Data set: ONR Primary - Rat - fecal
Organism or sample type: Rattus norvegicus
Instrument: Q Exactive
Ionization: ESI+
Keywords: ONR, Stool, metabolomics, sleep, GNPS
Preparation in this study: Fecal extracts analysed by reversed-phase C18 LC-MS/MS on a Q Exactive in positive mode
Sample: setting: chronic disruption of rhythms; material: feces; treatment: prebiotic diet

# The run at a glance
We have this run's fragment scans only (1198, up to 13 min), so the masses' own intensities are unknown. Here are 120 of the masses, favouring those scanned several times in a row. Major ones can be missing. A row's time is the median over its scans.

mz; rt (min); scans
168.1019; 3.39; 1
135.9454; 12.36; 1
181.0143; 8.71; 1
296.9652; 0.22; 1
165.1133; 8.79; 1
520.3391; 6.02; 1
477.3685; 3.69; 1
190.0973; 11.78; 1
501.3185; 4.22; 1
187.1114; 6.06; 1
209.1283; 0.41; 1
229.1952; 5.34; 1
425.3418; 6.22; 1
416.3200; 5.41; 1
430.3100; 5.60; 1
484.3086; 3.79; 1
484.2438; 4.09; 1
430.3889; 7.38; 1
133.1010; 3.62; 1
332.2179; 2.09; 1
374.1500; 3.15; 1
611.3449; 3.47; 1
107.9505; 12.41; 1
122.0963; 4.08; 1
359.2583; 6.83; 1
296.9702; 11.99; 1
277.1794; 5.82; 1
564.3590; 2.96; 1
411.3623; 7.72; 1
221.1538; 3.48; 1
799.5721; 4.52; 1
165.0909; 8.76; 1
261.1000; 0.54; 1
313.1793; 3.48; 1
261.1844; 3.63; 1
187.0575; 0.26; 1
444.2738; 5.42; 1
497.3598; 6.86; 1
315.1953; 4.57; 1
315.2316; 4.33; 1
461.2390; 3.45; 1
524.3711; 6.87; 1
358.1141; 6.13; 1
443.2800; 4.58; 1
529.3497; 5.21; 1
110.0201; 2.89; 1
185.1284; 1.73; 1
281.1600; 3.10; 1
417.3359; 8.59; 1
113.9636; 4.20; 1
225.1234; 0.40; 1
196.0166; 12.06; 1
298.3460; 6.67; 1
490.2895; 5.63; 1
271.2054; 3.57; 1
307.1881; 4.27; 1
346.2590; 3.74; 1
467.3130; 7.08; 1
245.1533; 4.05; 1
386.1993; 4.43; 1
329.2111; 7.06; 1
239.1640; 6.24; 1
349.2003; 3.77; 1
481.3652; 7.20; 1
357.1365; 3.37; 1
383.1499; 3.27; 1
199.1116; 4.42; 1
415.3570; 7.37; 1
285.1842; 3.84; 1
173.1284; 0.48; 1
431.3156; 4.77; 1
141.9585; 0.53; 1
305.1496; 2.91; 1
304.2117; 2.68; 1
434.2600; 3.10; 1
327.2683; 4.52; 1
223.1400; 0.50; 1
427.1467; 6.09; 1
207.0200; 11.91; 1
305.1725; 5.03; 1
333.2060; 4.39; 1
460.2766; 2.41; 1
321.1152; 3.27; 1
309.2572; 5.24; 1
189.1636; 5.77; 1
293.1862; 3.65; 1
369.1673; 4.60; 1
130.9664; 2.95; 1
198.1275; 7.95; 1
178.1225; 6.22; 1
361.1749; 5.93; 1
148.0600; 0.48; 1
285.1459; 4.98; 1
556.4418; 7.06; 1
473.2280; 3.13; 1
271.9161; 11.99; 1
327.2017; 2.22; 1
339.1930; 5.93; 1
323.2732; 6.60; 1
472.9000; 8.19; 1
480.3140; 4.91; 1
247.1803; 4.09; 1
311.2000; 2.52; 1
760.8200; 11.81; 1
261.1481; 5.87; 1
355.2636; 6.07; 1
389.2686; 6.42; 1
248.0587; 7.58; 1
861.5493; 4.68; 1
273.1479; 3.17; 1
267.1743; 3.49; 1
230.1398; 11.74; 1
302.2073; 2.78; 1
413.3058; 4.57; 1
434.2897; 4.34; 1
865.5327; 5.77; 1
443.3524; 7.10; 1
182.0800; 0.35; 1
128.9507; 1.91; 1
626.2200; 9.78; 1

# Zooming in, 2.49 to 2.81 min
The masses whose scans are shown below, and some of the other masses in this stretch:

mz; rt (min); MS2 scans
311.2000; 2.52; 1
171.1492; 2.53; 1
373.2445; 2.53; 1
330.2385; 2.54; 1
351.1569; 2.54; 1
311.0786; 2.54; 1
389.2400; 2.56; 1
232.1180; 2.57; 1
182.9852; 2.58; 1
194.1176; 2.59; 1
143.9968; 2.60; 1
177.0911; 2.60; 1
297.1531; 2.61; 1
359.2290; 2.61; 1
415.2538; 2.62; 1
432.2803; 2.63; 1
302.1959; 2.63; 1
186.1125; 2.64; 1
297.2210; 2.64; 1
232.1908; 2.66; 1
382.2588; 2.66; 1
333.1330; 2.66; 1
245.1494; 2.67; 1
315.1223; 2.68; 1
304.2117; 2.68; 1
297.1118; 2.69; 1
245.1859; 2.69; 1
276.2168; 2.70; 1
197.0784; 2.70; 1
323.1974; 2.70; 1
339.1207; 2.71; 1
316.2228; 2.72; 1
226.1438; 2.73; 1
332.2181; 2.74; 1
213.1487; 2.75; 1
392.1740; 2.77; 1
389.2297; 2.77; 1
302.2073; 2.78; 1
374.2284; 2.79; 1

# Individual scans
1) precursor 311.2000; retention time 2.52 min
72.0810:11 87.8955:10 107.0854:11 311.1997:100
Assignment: Best ion formula, uncertain: C21H27O2+. A better scan would help confirm this.

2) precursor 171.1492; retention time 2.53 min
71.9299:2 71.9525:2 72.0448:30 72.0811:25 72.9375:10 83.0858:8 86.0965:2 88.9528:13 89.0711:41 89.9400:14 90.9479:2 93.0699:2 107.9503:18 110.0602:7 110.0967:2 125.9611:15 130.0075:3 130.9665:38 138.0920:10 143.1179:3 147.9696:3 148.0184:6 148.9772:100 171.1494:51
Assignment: Best ion formula, uncertain: C9H19N2O+. Some main peaks are unassigned, so the spectrum may be mixed.

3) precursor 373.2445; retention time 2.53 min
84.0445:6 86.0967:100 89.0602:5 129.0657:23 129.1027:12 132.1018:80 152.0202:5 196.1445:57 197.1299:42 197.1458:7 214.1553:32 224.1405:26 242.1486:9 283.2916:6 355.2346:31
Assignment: Likely formula C17H32N4O5 ([M+H]+, ion C17H33N4O5+). (p = 0.98).
Candidates for C17H32N4O5 [M+H]+, with the chance of each:
- Gln-Ile-Leu, CCC(C)C(NC(=O)C(N)CCC(N)=O)C(=O)NC(CC(C)C)C(=O)O (13%)
- Gln-Leu-Leu, CC(C)CC(NC(=O)C(CC(C)C)NC(=O)C(N)CCC(N)=O)C(=O)O (12%)
- Gln-Leu-Ile, CCC(C)C(NC(=O)C(CC(C)C)NC(=O)C(N)CCC(N)=O)C(=O)O (8%)
- Gln-Ile-Ile, CCC(C)C(NC(=O)C(NC(=O)C(N)CCC(N)=O)C(C)CC)C(=O)O (6%)
- other (61%)
Assigned peaks:
- 84.0445 C4H6NO+
- 86.0967 C5H12N+
- 129.0657 C5H9N2O2+
- 129.1027 C6H13N2O+
- 132.1018 C6H14NO2+
- 196.1445 C10H18N3O+
- 214.1553 C10H20N3O2+
- 355.2346 C17H31N4O4+ (H2O lost)

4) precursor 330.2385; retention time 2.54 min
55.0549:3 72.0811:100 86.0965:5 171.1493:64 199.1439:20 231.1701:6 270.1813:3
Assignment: Likely formula C16H31N3O4 ([M+H]+, ion C16H32N3O4+). (p = 0.99).
Candidates for C16H31N3O4 [M+H]+, with the chance of each:
- Val-Val-Leu, CC(C)CC(NC(=O)C(NC(=O)C(N)C(C)C)C(C)C)C(=O)O (29%)
- Val-Val-Ile, CCC(C)C(NC(=O)C(NC(=O)C(N)C(C)C)C(C)C)C(=O)O (18%)
- other (53%)
Assigned peaks:
- 72.0811 C4H10N+
- 86.0965 C5H12N+
- 171.1493 C9H19N2O+
- 199.1439 C10H19N2O2+
- 231.1701 C11H23N2O3+ (C5H9NO lost)

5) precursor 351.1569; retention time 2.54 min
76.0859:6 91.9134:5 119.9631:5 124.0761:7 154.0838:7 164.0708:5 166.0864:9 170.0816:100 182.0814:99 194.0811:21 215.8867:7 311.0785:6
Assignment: Fragments with one fitting formula: 170.0816 C8H12NO3+, 124.0761 C7H10NO+. No formula scored well. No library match.

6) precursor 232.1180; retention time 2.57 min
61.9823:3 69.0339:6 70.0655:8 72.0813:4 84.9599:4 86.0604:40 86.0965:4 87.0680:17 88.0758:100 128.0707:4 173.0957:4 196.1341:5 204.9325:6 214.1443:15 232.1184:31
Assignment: The ion is C10H18NO5+. A better scan would help confirm this. (p = 0.96).
Assigned peaks:
- 69.0339 C4H5O+
- 70.0655 C4H8N+
- 86.0604 C4H8NO+
- 86.0965 C5H12N+
- 88.0758 C4H10NO+
- 128.0707 C6H10NO2+
- 232.1184 C10H18NO5+ (precursor)

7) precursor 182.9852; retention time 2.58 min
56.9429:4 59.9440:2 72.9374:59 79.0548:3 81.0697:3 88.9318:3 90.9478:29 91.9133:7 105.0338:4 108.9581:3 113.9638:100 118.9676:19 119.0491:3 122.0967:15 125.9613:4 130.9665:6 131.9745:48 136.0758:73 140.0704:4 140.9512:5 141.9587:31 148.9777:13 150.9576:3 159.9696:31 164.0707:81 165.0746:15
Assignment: Reads as iron adduct ion (FeC5H7N2O2+). A better scan would help confirm this. (p = 0.92)

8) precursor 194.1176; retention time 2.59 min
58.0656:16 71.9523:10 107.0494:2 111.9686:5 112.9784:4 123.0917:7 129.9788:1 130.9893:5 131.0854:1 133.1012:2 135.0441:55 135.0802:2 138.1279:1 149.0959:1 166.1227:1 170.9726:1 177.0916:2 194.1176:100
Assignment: Likely formula C11H16NO2 ([M]+, ion C11H16NO2+). (p = 0.79).
Candidates for C11H16NO2 [M]+, with the chance of each:
- (4-carboxyphenyl)methyl-trimethylazanium, C[N+](C)(C)Cc1ccc(C(=O)O)cc1 (48%)
- (3-carboxyphenyl)methyl-trimethylazanium, C[N+](C)(C)Cc1cccc(C(=O)O)c1 (3%)
- other (49%)
Assigned peaks:
- 58.0656 C3H8N+
- 135.0441 C8H7O2+ (C3H9N lost)
- 194.1176 C11H16NO2+ (precursor)

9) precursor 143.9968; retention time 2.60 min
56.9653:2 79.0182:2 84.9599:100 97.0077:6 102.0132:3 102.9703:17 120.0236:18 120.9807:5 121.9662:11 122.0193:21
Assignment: Likely inorganic or metal-containing ion. A better scan would help confirm this. (p = 0.78)

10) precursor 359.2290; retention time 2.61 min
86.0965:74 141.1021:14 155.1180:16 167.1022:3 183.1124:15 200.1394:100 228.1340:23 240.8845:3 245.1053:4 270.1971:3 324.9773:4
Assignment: Tentatively Asn-Ile-Leu, CCC(C)C(NC(=O)C(N)CC(N)=O)C(=O)NC(CC(C)C)C(=O)O or a related isomer (C16H30N4O5, [M+H]+). (p = 0.52). Class: Polypeptides.
Assigned peaks:
- 86.0965 C5H12N+
- 141.1021 C7H13N2O+
- 155.1180 C8H15N2O+
- 183.1124 C9H15N2O2+
- 200.1394 C9H18N3O2+
- 228.1340 C10H18N3O3+

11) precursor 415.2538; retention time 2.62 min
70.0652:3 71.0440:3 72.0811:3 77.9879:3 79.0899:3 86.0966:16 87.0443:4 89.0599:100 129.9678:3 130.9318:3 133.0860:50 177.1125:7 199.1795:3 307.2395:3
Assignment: Fragments with one fitting formula: 133.0860 C6H13O3+, 89.0599 C4H9O2+, 86.0966 C5H12N+. Commonly read as 133.0860 (polyethylene glycol unit), 89.0599 (polyethylene glycol unit), 86.0966 (leucine or isoleucine immonium), though other structures fit. No formula scored well. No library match.

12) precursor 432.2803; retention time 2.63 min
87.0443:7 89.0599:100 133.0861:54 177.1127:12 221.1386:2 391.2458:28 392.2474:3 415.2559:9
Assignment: Likely Nonaethylene glycol, OCCOCCOCCOCCOCCOCCOCCOCCOCCO (C18H38O10, [M+NH4]+). (p = 0.86). Class: Organooxygen compounds.
Candidates for C18H38O10 [M+NH4]+, with the chance of each:
- Nonaethylene glycol, OCCOCCOCCOCCOCCOCCOCCOCCOCCO (86%)
- other (14%)
Assigned peaks:
- 87.0443 C4H7O2+
- 89.0599 C4H9O2+ from *CCOCCO
- 133.0861 C6H13O3+ from *CCOCCOCCO
- 177.1127 C8H17O4+ from *CCOCCOCCOCCO
- 415.2559 C18H39O10+ (NH3 lost)

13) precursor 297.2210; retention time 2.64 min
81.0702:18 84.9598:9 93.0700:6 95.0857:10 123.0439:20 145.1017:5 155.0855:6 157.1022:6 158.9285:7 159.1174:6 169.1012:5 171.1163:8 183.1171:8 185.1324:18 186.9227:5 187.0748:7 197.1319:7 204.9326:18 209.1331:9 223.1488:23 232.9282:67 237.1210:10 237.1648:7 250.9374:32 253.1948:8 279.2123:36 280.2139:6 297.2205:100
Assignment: Best ion formula, uncertain: C21H29O+.

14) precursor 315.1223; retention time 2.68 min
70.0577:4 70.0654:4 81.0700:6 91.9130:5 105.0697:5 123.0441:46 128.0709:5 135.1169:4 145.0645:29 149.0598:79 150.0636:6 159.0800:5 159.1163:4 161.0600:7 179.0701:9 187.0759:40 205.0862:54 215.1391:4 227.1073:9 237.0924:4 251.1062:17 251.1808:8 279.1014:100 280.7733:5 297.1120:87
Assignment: Likely formula C18H18O5 ([M+H]+, ion C18H19O5+). (p = 0.78).
Candidates for C18H18O5 [M+H]+, with the chance of each:
- 4-Hydroxyenterolactone, O=C1OCC(Cc2cccc(O)c2)C1Cc1ccc(O)c(O)c1 (14%)
- 4'-Hydroxyenterolactone, O=C1OCC(Cc2ccc(O)c(O)c2)C1Cc1cccc(O)c1 (11%)
- 5-Hydroxyenterolactone, O=C1OCC(Cc2cccc(O)c2)C1Cc1cc(O)cc(O)c1 (5%)
- 2'-Hydroxyenterolactone, O=C1OCC(Cc2cccc(O)c2O)C1Cc1cccc(O)c1 (5%)
- 2-Hydroxyenterolactone, O=C1OCC(Cc2cccc(O)c2)C1Cc1cccc(O)c1O (4%)
- other (61%)
Assigned peaks:
- 81.0700 C6H9+
- 105.0697 C8H9+
- 123.0441 C7H7O2+
- 135.1169 C10H15+
- 145.0645 C10H9O+
- 149.0598 C9H9O2+
- 159.0800 C11H11O+
- 159.1163 C12H15+
- 161.0600 C10H9O2+
- 179.0701 C10H11O3+
- 187.0759 C12H11O2+
- 205.0862 C12H13O3+
- 227.1073 C15H15O2+ (C3H4O3 lost)
- 251.1062 C17H15O2+ (CH2O2 + H2O lost)
- 279.1014 C18H15O3+ (2 H2O lost)
- 297.1120 C18H17O4+ (H2O lost)

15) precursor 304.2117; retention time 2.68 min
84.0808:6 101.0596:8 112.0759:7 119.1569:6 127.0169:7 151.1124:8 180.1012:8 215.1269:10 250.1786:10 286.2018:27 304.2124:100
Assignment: Best ion formula, uncertain: C15H30NO5+. (p = 0.71).
Candidates for C15H29NO5 [M+H]+, with the chance of each:
- CCCCCCNC1C2OC(C)(O)C(C)(O)C(C)(O)C12O (17%)
- other (83%)
Assigned peaks:
- 84.0808 C5H10N+
- 101.0596 C5H9O2+
- 112.0759 C6H10NO+
- 151.1124 C10H15O+
- 286.2018 C15H28NO4+ (H2O lost)
- 304.2124 C15H30NO5+ (precursor)

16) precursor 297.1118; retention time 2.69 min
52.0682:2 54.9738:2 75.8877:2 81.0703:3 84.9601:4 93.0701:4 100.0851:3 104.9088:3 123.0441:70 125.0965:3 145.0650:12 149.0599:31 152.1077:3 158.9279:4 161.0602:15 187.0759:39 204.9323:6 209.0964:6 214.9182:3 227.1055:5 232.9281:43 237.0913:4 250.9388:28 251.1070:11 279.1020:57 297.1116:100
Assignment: Elutes with scan 14, and together they fit one molecule, C18H18O5, as [M+H]+ there and [M+H-H2O]+ here. So this ion is probably C18H17O4+.
Assigned peaks:
- 81.0703 C6H9+
- 93.0701 C7H9+
- 123.0441 C7H7O2+
- 145.0650 C10H9O+
- 149.0599 C9H9O2+
- 161.0602 C10H9O2+
- 187.0759 C12H11O2+
- 209.0964 C15H13O+ (C3H4O3 lost)
- 237.0913 C16H13O2+ (C2H4O2 lost)
- 251.1070 C17H15O2+ (CH2O2 lost)
- 279.1020 C18H15O3+ (H2O lost)
- 297.1116 C18H17O4+ (precursor)

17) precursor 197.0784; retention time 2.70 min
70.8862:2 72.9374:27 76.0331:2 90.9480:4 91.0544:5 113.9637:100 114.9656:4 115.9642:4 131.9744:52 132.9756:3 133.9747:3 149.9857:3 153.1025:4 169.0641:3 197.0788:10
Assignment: Likely inorganic or metal-containing ion. (p = 0.80)

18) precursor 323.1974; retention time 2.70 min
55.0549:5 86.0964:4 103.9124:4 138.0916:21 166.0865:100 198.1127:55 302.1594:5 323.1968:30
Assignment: Fragments with one fitting formula: 138.0916 C8H12NO+. Ranked ion formulas (unconfirmed): C17H27N2O4+, score 0.33. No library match.

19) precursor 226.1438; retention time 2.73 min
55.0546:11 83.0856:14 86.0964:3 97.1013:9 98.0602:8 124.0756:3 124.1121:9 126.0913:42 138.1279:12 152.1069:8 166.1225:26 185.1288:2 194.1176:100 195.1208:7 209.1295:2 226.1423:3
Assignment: Likely formula C12H19NO3 ([M+H]+, ion C12H20NO3+). (p = 0.88).
Assigned peaks:
- 55.0546 C4H7+
- 83.0856 C6H11+
- 97.1013 C7H13+
- 98.0602 C5H8NO+
- 124.1121 C8H14N+
- 126.0913 C7H12NO+
- 138.1279 C9H16N+ (C3H4O3 lost)
- 152.1069 C9H14NO+ (C3H6O2 lost)
- 166.1225 C10H16NO+ (C2H4O2 lost)
- 194.1176 C11H16NO2+ (CH4O lost)
- 226.1423 C12H20NO3+ (precursor)

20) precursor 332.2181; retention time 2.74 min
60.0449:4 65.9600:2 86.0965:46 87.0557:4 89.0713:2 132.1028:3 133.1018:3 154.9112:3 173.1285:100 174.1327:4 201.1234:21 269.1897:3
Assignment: Likely formula C15H29N3O5 ([M+H]+, ion C15H30N3O5+). (p = 0.99). Class: Carboxylic acids and derivatives.
Candidates for C15H29N3O5 [M+H]+, with the chance of each:
- Ser-Ile-Ile, CCC(C)C(NC(=O)C(NC(=O)C(N)CO)C(C)CC)C(=O)O (16%)
- Ser-Ile-Leu, CCC(C)C(NC(=O)C(N)CO)C(=O)NC(CC(C)C)C(=O)O (10%)
- Ser-Leu-Leu, CC(C)CC(NC(=O)C(CC(C)C)NC(=O)C(N)CO)C(=O)O (4%)
- Ser-Leu-Ile, CCC(C)C(NC(=O)C(CC(C)C)NC(=O)C(N)CO)C(=O)O (4%)
- other (66%)
Assigned peaks:
- 86.0965 C5H12N+
- 87.0557 C3H7N2O+
- 173.1285 C8H17N2O2+
- 201.1234 C9H17N2O3+

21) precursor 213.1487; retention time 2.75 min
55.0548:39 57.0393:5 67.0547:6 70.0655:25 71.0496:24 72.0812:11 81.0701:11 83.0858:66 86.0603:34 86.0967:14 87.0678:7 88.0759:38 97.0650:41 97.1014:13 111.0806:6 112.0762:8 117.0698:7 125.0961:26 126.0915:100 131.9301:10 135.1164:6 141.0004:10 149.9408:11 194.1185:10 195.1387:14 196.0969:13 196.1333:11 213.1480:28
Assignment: Precursor loses H2O to 195.1387. Fragments with one fitting formula: 135.1164 C10H15+, 125.0961 C8H13O+, 111.0806 C7H11O+, 97.1014 C7H13+, 97.0650 C6H9O+, 83.0858 C6H11+, 81.0701 C6H9+, 71.0496 C4H7O+, 67.0547 C5H7+, 55.0548 C4H7+. No formula scored well. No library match.

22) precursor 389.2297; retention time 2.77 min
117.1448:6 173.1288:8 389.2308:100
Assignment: The ion is C21H34NaO5+. This ion alone may not settle the call.

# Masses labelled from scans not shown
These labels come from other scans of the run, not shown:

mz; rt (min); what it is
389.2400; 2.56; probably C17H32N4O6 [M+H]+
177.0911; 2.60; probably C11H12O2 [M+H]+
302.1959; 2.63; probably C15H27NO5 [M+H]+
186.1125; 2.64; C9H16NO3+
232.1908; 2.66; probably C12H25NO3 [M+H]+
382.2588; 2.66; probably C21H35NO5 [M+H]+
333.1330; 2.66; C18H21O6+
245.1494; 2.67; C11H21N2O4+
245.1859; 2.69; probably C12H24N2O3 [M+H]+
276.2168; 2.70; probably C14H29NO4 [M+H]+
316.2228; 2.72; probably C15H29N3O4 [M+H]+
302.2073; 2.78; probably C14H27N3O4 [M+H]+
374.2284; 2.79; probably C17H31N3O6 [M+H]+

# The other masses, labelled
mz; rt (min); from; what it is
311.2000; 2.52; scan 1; tentatively C21H27O2+
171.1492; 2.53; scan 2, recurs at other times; tentatively C9H19N2O+ (the spectrum may be mixed) (perhaps background, or a peak's tail)
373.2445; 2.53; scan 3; probably C17H32N4O5 [M+H]+
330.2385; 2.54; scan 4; probably C16H31N3O4 [M+H]+
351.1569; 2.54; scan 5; unassigned
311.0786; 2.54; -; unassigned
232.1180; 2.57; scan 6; probably C10H18NO5+
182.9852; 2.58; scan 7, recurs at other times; probably an iron adduct ion (perhaps background, or a peak's tail)
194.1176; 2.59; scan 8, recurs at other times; probably C11H16NO2 [M]+ (perhaps background, or a peak's tail)
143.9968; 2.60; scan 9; probably an inorganic or metal-containing ion
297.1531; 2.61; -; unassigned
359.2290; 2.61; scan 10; tentatively Asn-Ile-Leu or an isomer, C16H30N4O5 [M+H]+
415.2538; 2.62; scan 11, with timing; probably [M+H]+ of the molecule that gives 432.2803 (likely Nonaethylene glycol), usually a lab contaminant
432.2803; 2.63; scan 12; likely Nonaethylene glycol, C18H38O10 [M+NH4]+, usually a lab contaminant
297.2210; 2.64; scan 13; tentatively C21H29O+
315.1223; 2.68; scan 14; probably C18H18O5 [M+H]+
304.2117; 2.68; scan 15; tentatively C15H30NO5+
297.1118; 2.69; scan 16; probably C18H16O4 [M+H]+
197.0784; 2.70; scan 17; probably an inorganic or metal-containing ion
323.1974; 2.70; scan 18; unassigned
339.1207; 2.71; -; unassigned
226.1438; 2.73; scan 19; probably C12H19NO3 [M+H]+
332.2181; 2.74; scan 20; probably C15H29N3O5 [M+H]+
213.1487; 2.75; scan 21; unassigned
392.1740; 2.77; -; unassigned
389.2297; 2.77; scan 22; probably C21H34NaO5+

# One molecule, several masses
- At 2.63 min, 2 masses probably come from one molecule, likely Nonaethylene glycol (C18H38O10), usually a lab contaminant: 432.2803 [M+NH4]+ and 415.2538 [M+H]+.